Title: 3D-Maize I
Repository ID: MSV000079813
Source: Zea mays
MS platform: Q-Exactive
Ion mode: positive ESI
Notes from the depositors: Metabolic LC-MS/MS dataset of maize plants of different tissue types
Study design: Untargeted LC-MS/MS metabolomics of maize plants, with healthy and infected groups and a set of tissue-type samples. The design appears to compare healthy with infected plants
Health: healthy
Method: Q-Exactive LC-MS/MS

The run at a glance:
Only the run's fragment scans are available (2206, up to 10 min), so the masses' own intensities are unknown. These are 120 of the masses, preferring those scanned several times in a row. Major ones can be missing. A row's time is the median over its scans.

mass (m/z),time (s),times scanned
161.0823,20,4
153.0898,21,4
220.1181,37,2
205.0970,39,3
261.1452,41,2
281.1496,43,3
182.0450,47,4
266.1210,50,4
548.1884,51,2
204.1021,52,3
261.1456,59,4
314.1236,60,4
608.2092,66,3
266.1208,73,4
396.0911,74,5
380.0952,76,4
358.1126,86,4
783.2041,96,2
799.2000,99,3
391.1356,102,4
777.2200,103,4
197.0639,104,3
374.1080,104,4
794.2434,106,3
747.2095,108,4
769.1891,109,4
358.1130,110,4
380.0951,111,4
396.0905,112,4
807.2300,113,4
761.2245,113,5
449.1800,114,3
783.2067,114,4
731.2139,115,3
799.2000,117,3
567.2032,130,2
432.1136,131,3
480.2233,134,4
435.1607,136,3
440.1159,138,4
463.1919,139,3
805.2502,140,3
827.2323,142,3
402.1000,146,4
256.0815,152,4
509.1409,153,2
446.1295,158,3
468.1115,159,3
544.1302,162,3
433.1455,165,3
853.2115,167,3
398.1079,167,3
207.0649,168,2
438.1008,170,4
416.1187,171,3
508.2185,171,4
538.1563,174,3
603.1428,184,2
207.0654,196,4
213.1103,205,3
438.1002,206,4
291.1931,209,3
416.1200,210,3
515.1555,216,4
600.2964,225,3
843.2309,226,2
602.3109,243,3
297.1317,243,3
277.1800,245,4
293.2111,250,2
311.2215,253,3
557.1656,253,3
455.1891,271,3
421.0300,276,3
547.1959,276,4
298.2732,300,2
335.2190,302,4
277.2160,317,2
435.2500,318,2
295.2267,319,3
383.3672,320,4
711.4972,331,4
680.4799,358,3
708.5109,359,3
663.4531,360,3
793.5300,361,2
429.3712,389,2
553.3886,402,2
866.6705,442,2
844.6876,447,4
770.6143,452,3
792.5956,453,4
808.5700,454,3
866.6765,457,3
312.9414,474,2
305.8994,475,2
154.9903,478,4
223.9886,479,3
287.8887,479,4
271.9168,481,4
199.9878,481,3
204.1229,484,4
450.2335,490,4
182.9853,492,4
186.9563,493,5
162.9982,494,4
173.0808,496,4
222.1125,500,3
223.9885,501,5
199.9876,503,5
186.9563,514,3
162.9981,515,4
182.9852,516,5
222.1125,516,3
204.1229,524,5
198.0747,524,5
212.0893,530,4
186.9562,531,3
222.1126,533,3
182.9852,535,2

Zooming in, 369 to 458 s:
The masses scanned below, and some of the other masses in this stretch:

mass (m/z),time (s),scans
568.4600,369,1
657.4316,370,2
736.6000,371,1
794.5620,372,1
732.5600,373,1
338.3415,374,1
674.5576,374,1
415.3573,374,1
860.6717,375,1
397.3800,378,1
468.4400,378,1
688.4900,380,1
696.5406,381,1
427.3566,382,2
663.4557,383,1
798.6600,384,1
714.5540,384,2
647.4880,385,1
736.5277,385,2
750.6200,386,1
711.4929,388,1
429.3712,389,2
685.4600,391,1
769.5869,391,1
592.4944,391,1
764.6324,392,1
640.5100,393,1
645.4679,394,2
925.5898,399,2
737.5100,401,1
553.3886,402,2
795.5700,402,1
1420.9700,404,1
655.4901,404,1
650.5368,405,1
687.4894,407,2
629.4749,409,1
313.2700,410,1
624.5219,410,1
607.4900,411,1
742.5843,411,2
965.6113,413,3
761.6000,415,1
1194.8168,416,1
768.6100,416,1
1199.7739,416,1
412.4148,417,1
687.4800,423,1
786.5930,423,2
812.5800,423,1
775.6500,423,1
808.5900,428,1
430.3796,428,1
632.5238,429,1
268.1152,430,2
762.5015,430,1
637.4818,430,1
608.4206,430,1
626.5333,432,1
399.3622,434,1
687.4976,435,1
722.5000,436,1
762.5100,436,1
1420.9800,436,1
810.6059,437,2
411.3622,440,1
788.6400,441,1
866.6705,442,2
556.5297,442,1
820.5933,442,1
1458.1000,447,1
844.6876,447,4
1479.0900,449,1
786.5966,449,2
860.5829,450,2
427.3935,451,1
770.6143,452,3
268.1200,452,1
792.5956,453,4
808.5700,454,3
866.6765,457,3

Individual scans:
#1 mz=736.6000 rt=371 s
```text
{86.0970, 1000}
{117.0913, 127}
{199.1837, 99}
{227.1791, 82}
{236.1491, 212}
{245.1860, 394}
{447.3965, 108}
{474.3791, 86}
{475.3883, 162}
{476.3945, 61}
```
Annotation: Low-mass fragments fit 86.0970 C5H12N+. Often a marker: 86.0970 (leucine or isoleucine immonium); isomers are possible. Formula: undetermined. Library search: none.

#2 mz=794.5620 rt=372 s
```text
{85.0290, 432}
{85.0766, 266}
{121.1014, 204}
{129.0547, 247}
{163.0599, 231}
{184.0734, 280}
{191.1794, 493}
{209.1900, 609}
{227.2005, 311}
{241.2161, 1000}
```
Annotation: Ion C41H80NO13+, likely [M+NH4]+ of C41H76O13; structure open. Estimated probability 0.97.
Fragment ions:
85.0290 = C4H5O2+
121.1014 = C9H13+
129.0547 = C6H9O3+
163.0599 = C6H11O5+
191.1794 = C14H23+
209.1900 = C14H25O+
227.2005 = C14H27O2+
241.2161 = C15H29O2+

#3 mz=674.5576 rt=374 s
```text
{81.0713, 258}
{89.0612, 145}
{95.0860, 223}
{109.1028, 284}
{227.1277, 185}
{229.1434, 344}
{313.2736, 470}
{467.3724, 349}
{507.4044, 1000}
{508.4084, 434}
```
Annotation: Low-mass fragments fit 95.0860 C7H11+. Formula: undetermined. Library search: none.

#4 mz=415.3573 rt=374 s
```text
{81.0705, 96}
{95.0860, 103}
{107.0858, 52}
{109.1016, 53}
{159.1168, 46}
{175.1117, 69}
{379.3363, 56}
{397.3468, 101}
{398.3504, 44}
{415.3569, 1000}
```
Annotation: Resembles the [M+H-H2O]+ spectrum of cholestan-6-oxo-3,5-diol (LMST01010126) (CC(C)CCCC(C)C1CCC2C3CC(=O)C4(O)CC(O)CCC4(C)C3CCC12C, m/z 401.3414); the precursor differs by +CH2. That gives C28H47O2+. Suggests one more CH2 (methylated form or homolog). Treat the relationship as a lead only.
Fragment ions:
81.0705 = C6H9+
95.0860 = C7H11+
107.0858 = C8H11+
109.1016 = C8H13+
159.1168 = C12H15+
175.1117 = C12H15O+
379.3363 = C28H43+ (loss of 2 H2O)
397.3468 = C28H45O+ (loss of H2O)
415.3569 = precursor

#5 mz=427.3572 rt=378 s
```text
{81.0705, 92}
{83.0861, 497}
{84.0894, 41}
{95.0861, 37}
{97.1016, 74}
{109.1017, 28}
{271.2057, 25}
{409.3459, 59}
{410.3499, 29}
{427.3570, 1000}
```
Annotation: Composition C29H47O2+; not identified further. Estimated probability 1.00. Likely class: Steroids and steroid derivatives.
Fragment ions:
81.0705 = C6H9+
83.0861 = C6H11+
95.0861 = C7H11+
97.1016 = C7H13+
109.1017 = C8H13+
271.2057 = C19H27O+
409.3459 = C29H45O+ (loss of H2O)
427.3570 = precursor

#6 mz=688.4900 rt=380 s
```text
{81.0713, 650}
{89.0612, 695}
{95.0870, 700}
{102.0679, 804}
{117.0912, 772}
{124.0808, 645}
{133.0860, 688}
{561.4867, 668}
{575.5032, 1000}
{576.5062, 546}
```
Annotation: Formula: undetermined. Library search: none.

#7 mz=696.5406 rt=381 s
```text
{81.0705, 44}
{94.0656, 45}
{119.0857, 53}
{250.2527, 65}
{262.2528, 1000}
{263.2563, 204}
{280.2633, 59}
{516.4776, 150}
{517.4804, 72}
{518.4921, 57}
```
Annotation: Composition C40H74NO8+; not identified further. Estimated probability 1.00. Likely class: Sphingolipids.
Fragment ions:
81.0705 = C6H9+
94.0656 = C6H8N+
119.0857 = C9H11+
250.2527 = C17H32N+
262.2528 = C18H32N+
280.2633 = C18H34NO+
516.4776 = C34H62NO2+

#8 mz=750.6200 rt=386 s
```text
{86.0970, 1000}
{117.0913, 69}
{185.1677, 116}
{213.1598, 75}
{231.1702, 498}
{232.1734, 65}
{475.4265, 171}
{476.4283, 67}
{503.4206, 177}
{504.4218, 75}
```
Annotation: Low-mass fragments fit 86.0970 C5H12N+. Often a marker: 86.0970 (leucine or isoleucine immonium); isomers are possible. Formula: undetermined. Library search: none.

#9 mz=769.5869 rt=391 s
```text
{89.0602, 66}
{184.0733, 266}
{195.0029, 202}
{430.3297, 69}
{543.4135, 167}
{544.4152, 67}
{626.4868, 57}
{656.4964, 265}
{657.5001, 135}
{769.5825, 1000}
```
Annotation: Low-mass fragments fit 89.0602 C4H9O2+. Often a marker: 89.0602 (polyethylene glycol unit); isomers are possible. Formula: undetermined. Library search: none.

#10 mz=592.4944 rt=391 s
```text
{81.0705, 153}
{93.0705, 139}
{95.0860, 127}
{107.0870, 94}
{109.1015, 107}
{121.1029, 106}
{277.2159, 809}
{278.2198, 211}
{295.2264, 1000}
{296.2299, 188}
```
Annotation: Low-mass fragments fit 109.1015 C8H13+, 95.0860 C7H11+, 93.0705 C7H9+, 81.0705 C6H9+. Formula: undetermined. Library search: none.

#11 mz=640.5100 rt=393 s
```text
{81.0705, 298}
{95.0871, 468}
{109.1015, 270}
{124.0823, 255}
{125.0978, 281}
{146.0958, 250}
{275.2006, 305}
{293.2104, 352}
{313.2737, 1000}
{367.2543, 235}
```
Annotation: Low-mass fragments fit 109.1015 C8H13+, 81.0705 C6H9+. Formula: undetermined. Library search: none.

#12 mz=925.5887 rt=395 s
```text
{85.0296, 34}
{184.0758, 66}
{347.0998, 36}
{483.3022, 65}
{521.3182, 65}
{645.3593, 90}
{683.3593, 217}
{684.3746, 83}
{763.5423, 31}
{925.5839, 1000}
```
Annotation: Neutral losses: C6H10O5 to 763.5423. Low-mass fragments fit 85.0296 C4H5O2+. Formula: undetermined. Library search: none.

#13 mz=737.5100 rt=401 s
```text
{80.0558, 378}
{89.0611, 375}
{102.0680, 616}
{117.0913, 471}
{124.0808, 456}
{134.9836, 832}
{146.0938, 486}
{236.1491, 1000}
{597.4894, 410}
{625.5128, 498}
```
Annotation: Formula: undetermined. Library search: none.

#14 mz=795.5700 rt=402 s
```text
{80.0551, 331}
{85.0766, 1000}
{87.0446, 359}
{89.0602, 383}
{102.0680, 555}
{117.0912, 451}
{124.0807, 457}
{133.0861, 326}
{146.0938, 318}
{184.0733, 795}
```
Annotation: Low-mass fragments fit 89.0602 C4H9O2+, 87.0446 C4H7O2+, 85.0766 C4H9N2+. Often a marker: 89.0602 (polyethylene glycol unit); isomers are possible. Formula: undetermined. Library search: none.

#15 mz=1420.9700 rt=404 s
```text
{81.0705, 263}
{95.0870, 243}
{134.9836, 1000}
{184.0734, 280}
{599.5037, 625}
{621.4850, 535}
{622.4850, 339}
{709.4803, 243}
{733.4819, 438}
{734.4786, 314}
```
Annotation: Low-mass fragments fit 81.0705 C6H9+. Formula: undetermined. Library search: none.

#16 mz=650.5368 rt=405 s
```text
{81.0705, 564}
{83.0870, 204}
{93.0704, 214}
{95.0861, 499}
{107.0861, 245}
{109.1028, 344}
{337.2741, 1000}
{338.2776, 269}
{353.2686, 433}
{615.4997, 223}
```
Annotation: Ion C39H72NO6+, likely [M+NH4]+ of C39H68O6; structure open. Estimated probability 0.96.
Fragment ions:
81.0705 = C6H9+
93.0704 = C7H9+
95.0861 = C7H11+
107.0861 = C8H11+
337.2741 = C21H37O3+
353.2686 = C21H37O4+
615.4997 = C39H67O5+ (loss of H2O + NH3)

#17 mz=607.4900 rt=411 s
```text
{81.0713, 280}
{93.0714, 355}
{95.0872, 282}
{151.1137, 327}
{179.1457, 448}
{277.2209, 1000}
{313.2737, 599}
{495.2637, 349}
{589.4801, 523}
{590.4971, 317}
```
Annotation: Neutral losses: H2O to 589.4801. Formula: undetermined. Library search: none.

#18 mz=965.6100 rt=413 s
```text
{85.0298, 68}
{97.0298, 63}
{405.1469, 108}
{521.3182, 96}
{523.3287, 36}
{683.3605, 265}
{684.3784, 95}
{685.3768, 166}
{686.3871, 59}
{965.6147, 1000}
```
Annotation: Formula: undetermined. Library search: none.

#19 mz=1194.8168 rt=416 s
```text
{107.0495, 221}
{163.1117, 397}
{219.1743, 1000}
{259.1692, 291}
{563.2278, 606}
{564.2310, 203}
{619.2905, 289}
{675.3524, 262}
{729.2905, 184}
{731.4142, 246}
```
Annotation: [M+NH4]+ of C73H108O12, probably Antioxidant 1010, CC(C)(C)c1cc(CCC(=O)OCC(COC(=O)CCc2cc(C(C)(C)C)c(O)c(C(C)(C)C)c2)(COC(=O)CCc2cc(C(C)(C)C)c(O)c(C(C)(C)C)c2)COC(=O)CCc2cc(C(C)(C)C)c(O)c(C(C)(C)C)c2)cc(C(C)(C)C)c1O. Estimated probability 0.83.
Possible structures for C73H108O12 [M+NH4]+ (probability):
Antioxidant 1010, CC(C)(C)c1cc(CCC(=O)OCC(COC(=O)CCc2cc(C(C)(C)C)c(O)c(C(C)(C)C)c2)(COC(=O)CCc2cc(C(C)(C)C)c(O)c(C(C)(C)C)c2)COC(=O)CCc2cc(C(C)(C)C)c(O)c(C(C)(C)C)c2)cc(C(C)(C)C)c1O, p=0.83
none of these, p=0.17
Fragment ions:
107.0495 = C7H7O+ hydroxybenzyl
163.1117 = C11H15O+
219.1743 = C15H23O+ (*Cc1cc(C(C)(C)C)c(O)c(C(C)(C)C)c1)
259.1692 = C17H23O2+
675.3524 = C40H51O9+
729.2905 = C41H45O12+
731.4142 = C44H59O9+

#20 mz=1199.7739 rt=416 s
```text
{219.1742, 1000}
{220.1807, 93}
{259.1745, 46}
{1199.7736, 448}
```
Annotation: Comes out with scan 19, and together they fit one molecule, C73H108O12, as [M+NH4]+ there and [M+Na]+ here. [M+Na]+ of C73H108O12, probably Antioxidant 1010, CC(C)(C)c1cc(CCC(=O)OCC(COC(=O)CCc2cc(C(C)(C)C)c(O)c(C(C)(C)C)c2)(COC(=O)CCc2cc(C(C)(C)C)c(O)c(C(C)(C)C)c2)COC(=O)CCc2cc(C(C)(C)C)c(O)c(C(C)(C)C)c2)cc(C(C)(C)C)c1O. A better scan would help confirm this. Estimated probability 0.89.
Possible structures for C73H108O12 [M+Na]+ (probability):
Antioxidant 1010, CC(C)(C)c1cc(CCC(=O)OCC(COC(=O)CCc2cc(C(C)(C)C)c(O)c(C(C)(C)C)c2)(COC(=O)CCc2cc(C(C)(C)C)c(O)c(C(C)(C)C)c2)COC(=O)CCc2cc(C(C)(C)C)c(O)c(C(C)(C)C)c2)cc(C(C)(C)C)c1O, p=0.89
none of these, p=0.11
Fragment ions:
219.1742 = C15H23O+ (*Cc1cc(C(C)(C)C)c(O)c(C(C)(C)C)c1)
1199.7736 = precursor

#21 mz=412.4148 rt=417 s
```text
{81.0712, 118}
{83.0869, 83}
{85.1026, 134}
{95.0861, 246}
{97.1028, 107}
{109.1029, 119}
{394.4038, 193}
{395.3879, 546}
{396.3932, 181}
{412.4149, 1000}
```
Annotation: Best ion formula, uncertain: C26H54NO2+. A better scan would help confirm this. Estimated probability 0.72.
Fragment ions:
95.0861 = C7H11+
394.4038 = C26H52NO+ (loss of H2O)
395.3879 = C26H51O2+ (loss of NH3)
412.4149 = precursor

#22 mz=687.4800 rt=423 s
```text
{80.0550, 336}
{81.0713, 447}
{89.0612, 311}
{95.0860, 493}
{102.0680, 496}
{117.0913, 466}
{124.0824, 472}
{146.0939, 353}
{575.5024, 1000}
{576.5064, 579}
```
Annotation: Best ion formula, uncertain: C39H68NaO8+.

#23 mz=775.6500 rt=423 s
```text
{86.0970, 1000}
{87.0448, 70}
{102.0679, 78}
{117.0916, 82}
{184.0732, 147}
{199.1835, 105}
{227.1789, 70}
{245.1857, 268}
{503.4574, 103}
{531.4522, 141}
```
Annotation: Low-mass fragments fit 117.0916 C6H13O2+, 87.0448 C4H7O2+, 86.0970 C5H12N+. Formula: undetermined. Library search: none.

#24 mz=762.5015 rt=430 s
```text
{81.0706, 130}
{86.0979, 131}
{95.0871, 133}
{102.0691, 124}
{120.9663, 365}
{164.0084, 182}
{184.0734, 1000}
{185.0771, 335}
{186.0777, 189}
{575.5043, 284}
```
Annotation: Composition C41H74NNaO8P+; not identified further. This ion alone may not settle the call. Estimated probability 0.91.
Fragment ions:
81.0706 = C6H9+
164.0084 = C2H8NNaO4P+

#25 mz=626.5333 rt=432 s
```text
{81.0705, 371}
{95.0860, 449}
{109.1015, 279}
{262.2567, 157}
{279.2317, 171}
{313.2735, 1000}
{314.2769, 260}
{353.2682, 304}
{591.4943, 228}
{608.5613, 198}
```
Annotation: Best ion formula, uncertain: C37H72NO6+.
Fragment ions:
81.0705 = C6H9+
95.0860 = C7H11+
109.1015 = C8H13+
279.2317 = C18H31O2+
313.2735 = C19H37O3+
353.2682 = C21H37O4+

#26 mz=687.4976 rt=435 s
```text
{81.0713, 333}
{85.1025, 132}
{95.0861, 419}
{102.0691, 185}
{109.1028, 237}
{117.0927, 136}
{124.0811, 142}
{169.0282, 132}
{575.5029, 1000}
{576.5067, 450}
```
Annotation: Composition C38H72O8P+; not identified further. This ion alone may not settle the call. Estimated probability 0.93.
Fragment ions:
85.1025 = C6H13+
95.0861 = C7H11+
575.5029 = C37H67O4+

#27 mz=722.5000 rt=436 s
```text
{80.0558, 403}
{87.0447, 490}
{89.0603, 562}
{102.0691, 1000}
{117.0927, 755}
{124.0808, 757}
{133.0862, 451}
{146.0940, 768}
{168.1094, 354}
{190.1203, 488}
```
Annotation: Low-mass fragments fit 89.0603 C4H9O2+, 87.0447 C4H7O2+. Often a marker: 89.0603 (polyethylene glycol unit); isomers are possible. Formula: undetermined. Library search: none.

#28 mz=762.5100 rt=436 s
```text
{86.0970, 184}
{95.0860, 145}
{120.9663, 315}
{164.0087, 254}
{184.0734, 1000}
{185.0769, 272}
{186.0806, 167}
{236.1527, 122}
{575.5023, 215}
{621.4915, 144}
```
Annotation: Formula only (level 4): ion C43H73NO8P+; adduct uncertain.
Fragment ions:
86.0970 = C5H12N+
95.0860 = C7H11+
184.0734 = C5H15NO4P+
621.4915 = C41H65O4+

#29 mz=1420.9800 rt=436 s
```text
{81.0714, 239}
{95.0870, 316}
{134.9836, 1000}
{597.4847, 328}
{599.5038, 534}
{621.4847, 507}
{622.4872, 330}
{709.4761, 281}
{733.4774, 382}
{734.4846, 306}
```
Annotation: Formula: undetermined. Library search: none.

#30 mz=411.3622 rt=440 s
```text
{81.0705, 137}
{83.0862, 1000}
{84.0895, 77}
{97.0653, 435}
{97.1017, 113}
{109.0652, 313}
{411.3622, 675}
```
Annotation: Ion C29H47O+, likely [M+H]+ of C29H46O; structure open. Estimated probability 0.99. Likely class: Steroids and steroid derivatives.
Possible structures for C29H46O [M+H]+ (probability):
Stigmasta-4,22-dien-3-one, CCC(C=CC(C)C1CCC2C3CCC4=CC(=O)CCC4(C)C3CCC12C)C(C)C, p=0.49
C=C(C)C(C)(C)CCC(C)C1CCC2C3CCC4=CC(=O)CCC4(C)C3CCC12C, p=0.04
CCC(=CCC(C)C)C(C)C1CCC2C3CCC4=CC(=O)CCC4(C)C3CCC12C, p=0.04
none of these, p=0.43
Fragment ions:
81.0705 = C6H9+
83.0862 = C6H11+
97.0653 = C6H9O+
97.1017 = C7H13+
109.0652 = C7H9O+
411.3622 = precursor

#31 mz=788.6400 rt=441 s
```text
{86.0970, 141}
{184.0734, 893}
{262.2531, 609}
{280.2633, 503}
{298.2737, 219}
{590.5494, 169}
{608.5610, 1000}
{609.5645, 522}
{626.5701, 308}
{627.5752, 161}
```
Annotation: Low-mass fragments fit 86.0970 C5H12N+. Formula: undetermined. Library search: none.

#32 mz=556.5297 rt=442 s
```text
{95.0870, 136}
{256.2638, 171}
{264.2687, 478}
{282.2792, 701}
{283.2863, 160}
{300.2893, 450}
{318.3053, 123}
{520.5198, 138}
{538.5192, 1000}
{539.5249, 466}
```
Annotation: Composition C34H70NO4+; not identified further. Estimated probability 1.00.
Fragment ions:
256.2638 = C16H34NO+
264.2687 = C18H34N+
282.2792 = C18H36NO+
300.2893 = C18H38NO2+
538.5192 = C34H68NO3+ (loss of H2O)

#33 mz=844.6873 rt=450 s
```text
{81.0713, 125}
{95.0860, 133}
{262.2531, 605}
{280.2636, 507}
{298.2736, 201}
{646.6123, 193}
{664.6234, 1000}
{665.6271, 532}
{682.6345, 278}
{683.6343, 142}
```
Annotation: A weak lead: HexCer 42:1;O4, C48H93NO10, [M+H]+. Estimated probability 0.61.
Fragment ions:
95.0860 = C7H11+
262.2531 = C18H32N+
280.2636 = C18H34NO+
298.2736 = C18H36NO2+
646.6123 = C42H80NO3+
664.6234 = C42H82NO4+
665.6271 = C46H81O2+
682.6345 = C42H84NO5+
683.6343 = C46H83O3+

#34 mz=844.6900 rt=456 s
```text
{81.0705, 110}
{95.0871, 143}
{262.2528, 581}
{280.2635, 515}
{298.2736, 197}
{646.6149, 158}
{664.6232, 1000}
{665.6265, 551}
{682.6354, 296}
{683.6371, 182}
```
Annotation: A weak lead: HexCer 42:1;O4, C48H93NO10, [M+H]+. Estimated probability 0.61.
Fragment ions:
81.0705 = C6H9+
262.2528 = C18H32N+
280.2635 = C18H34NO+
298.2736 = C18H36NO2+
646.6149 = C42H80NO3+
664.6232 = C42H82NO4+
665.6265 = C46H81O2+
682.6354 = C42H84NO5+
683.6371 = C46H83O3+

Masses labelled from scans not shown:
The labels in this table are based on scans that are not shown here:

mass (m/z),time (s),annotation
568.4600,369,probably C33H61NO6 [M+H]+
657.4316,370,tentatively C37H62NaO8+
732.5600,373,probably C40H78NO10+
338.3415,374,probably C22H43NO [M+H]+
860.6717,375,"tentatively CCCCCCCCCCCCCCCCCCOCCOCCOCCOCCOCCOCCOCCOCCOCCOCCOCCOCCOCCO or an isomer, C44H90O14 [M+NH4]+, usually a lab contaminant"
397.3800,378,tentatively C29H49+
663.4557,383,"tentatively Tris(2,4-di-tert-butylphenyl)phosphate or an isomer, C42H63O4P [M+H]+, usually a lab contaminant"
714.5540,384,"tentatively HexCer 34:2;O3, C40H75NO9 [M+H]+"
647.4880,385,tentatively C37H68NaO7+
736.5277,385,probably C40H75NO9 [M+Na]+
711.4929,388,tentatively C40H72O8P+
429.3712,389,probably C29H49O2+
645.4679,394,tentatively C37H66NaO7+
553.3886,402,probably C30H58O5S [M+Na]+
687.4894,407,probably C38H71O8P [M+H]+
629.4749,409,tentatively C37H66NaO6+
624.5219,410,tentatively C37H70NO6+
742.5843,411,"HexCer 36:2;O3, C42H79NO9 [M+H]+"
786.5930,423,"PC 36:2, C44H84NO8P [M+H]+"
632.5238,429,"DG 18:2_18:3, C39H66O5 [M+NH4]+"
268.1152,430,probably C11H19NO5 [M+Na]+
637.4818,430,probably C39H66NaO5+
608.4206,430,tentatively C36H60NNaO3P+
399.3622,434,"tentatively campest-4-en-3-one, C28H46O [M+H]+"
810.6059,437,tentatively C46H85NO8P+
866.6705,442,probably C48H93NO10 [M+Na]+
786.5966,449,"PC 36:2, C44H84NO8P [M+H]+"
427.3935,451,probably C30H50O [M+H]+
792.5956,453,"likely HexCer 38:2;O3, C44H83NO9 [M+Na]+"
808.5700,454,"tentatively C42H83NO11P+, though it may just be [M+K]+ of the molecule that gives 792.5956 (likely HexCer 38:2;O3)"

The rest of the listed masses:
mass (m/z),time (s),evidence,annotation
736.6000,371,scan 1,unknown
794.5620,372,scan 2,probably C41H76O13 [M+NH4]+
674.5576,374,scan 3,unknown
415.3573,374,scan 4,C28H47O2+
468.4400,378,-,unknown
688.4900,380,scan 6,unknown
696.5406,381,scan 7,C40H74NO8+
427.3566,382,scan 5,C29H47O2+
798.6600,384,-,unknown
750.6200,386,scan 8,unknown
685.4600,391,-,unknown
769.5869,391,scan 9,unknown
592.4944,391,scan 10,unknown
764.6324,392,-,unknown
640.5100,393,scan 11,unknown
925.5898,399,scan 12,unknown
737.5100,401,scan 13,unknown
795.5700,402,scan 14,unknown
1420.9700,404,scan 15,unknown
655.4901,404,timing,probably [M+Na]+ of the molecule that gives 650.5368 (C39H68O6)
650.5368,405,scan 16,probably C39H68O6 [M+NH4]+
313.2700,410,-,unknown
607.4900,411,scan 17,unknown
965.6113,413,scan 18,unknown
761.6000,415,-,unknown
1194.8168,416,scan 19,"likely Antioxidant 1010, C73H108O12 [M+NH4]+, usually a lab contaminant"
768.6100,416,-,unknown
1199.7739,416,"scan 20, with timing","probably [M+Na]+ of the molecule that gives 1194.8168 (likely Antioxidant 1010), usually a lab contaminant"
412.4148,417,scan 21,tentatively C26H54NO2+
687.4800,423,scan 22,tentatively C39H68NaO8+
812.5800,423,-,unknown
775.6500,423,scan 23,unknown
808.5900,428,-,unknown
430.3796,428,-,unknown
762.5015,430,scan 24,probably C41H74NNaO8P+
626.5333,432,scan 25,tentatively C37H72NO6+
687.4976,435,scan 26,probably C38H72O8P+
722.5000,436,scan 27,unknown
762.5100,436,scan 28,C43H73NO8P+
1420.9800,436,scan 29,unknown
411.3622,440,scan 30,probably C29H46O [M+H]+
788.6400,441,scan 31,unknown
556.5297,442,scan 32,C34H70NO4+
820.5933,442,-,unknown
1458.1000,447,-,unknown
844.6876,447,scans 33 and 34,"tentatively HexCer 42:1;O4, C48H93NO10 [M+H]+"
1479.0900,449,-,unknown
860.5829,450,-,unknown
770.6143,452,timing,probably [M+H]+ of the molecule that gives 792.5956 (likely HexCer 38:2;O3)
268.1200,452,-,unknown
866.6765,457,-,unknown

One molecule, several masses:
- At 405 s, 2 masses probably come from one molecule, C39H68O6: 650.5368 [M+NH4]+ and 655.4901 [M+Na]+.
- At 416 s, 2 masses probably come from one molecule, likely Antioxidant 1010 (C73H108O12), usually a lab contaminant: 1194.8168 [M+NH4]+ and 1199.7739 [M+Na]+.
- At 453 s, 2 masses probably come from one molecule, likely HexCer 38:2;O3 (C44H83NO9): 792.5956 [M+Na]+ and 770.6143 [M+H]+.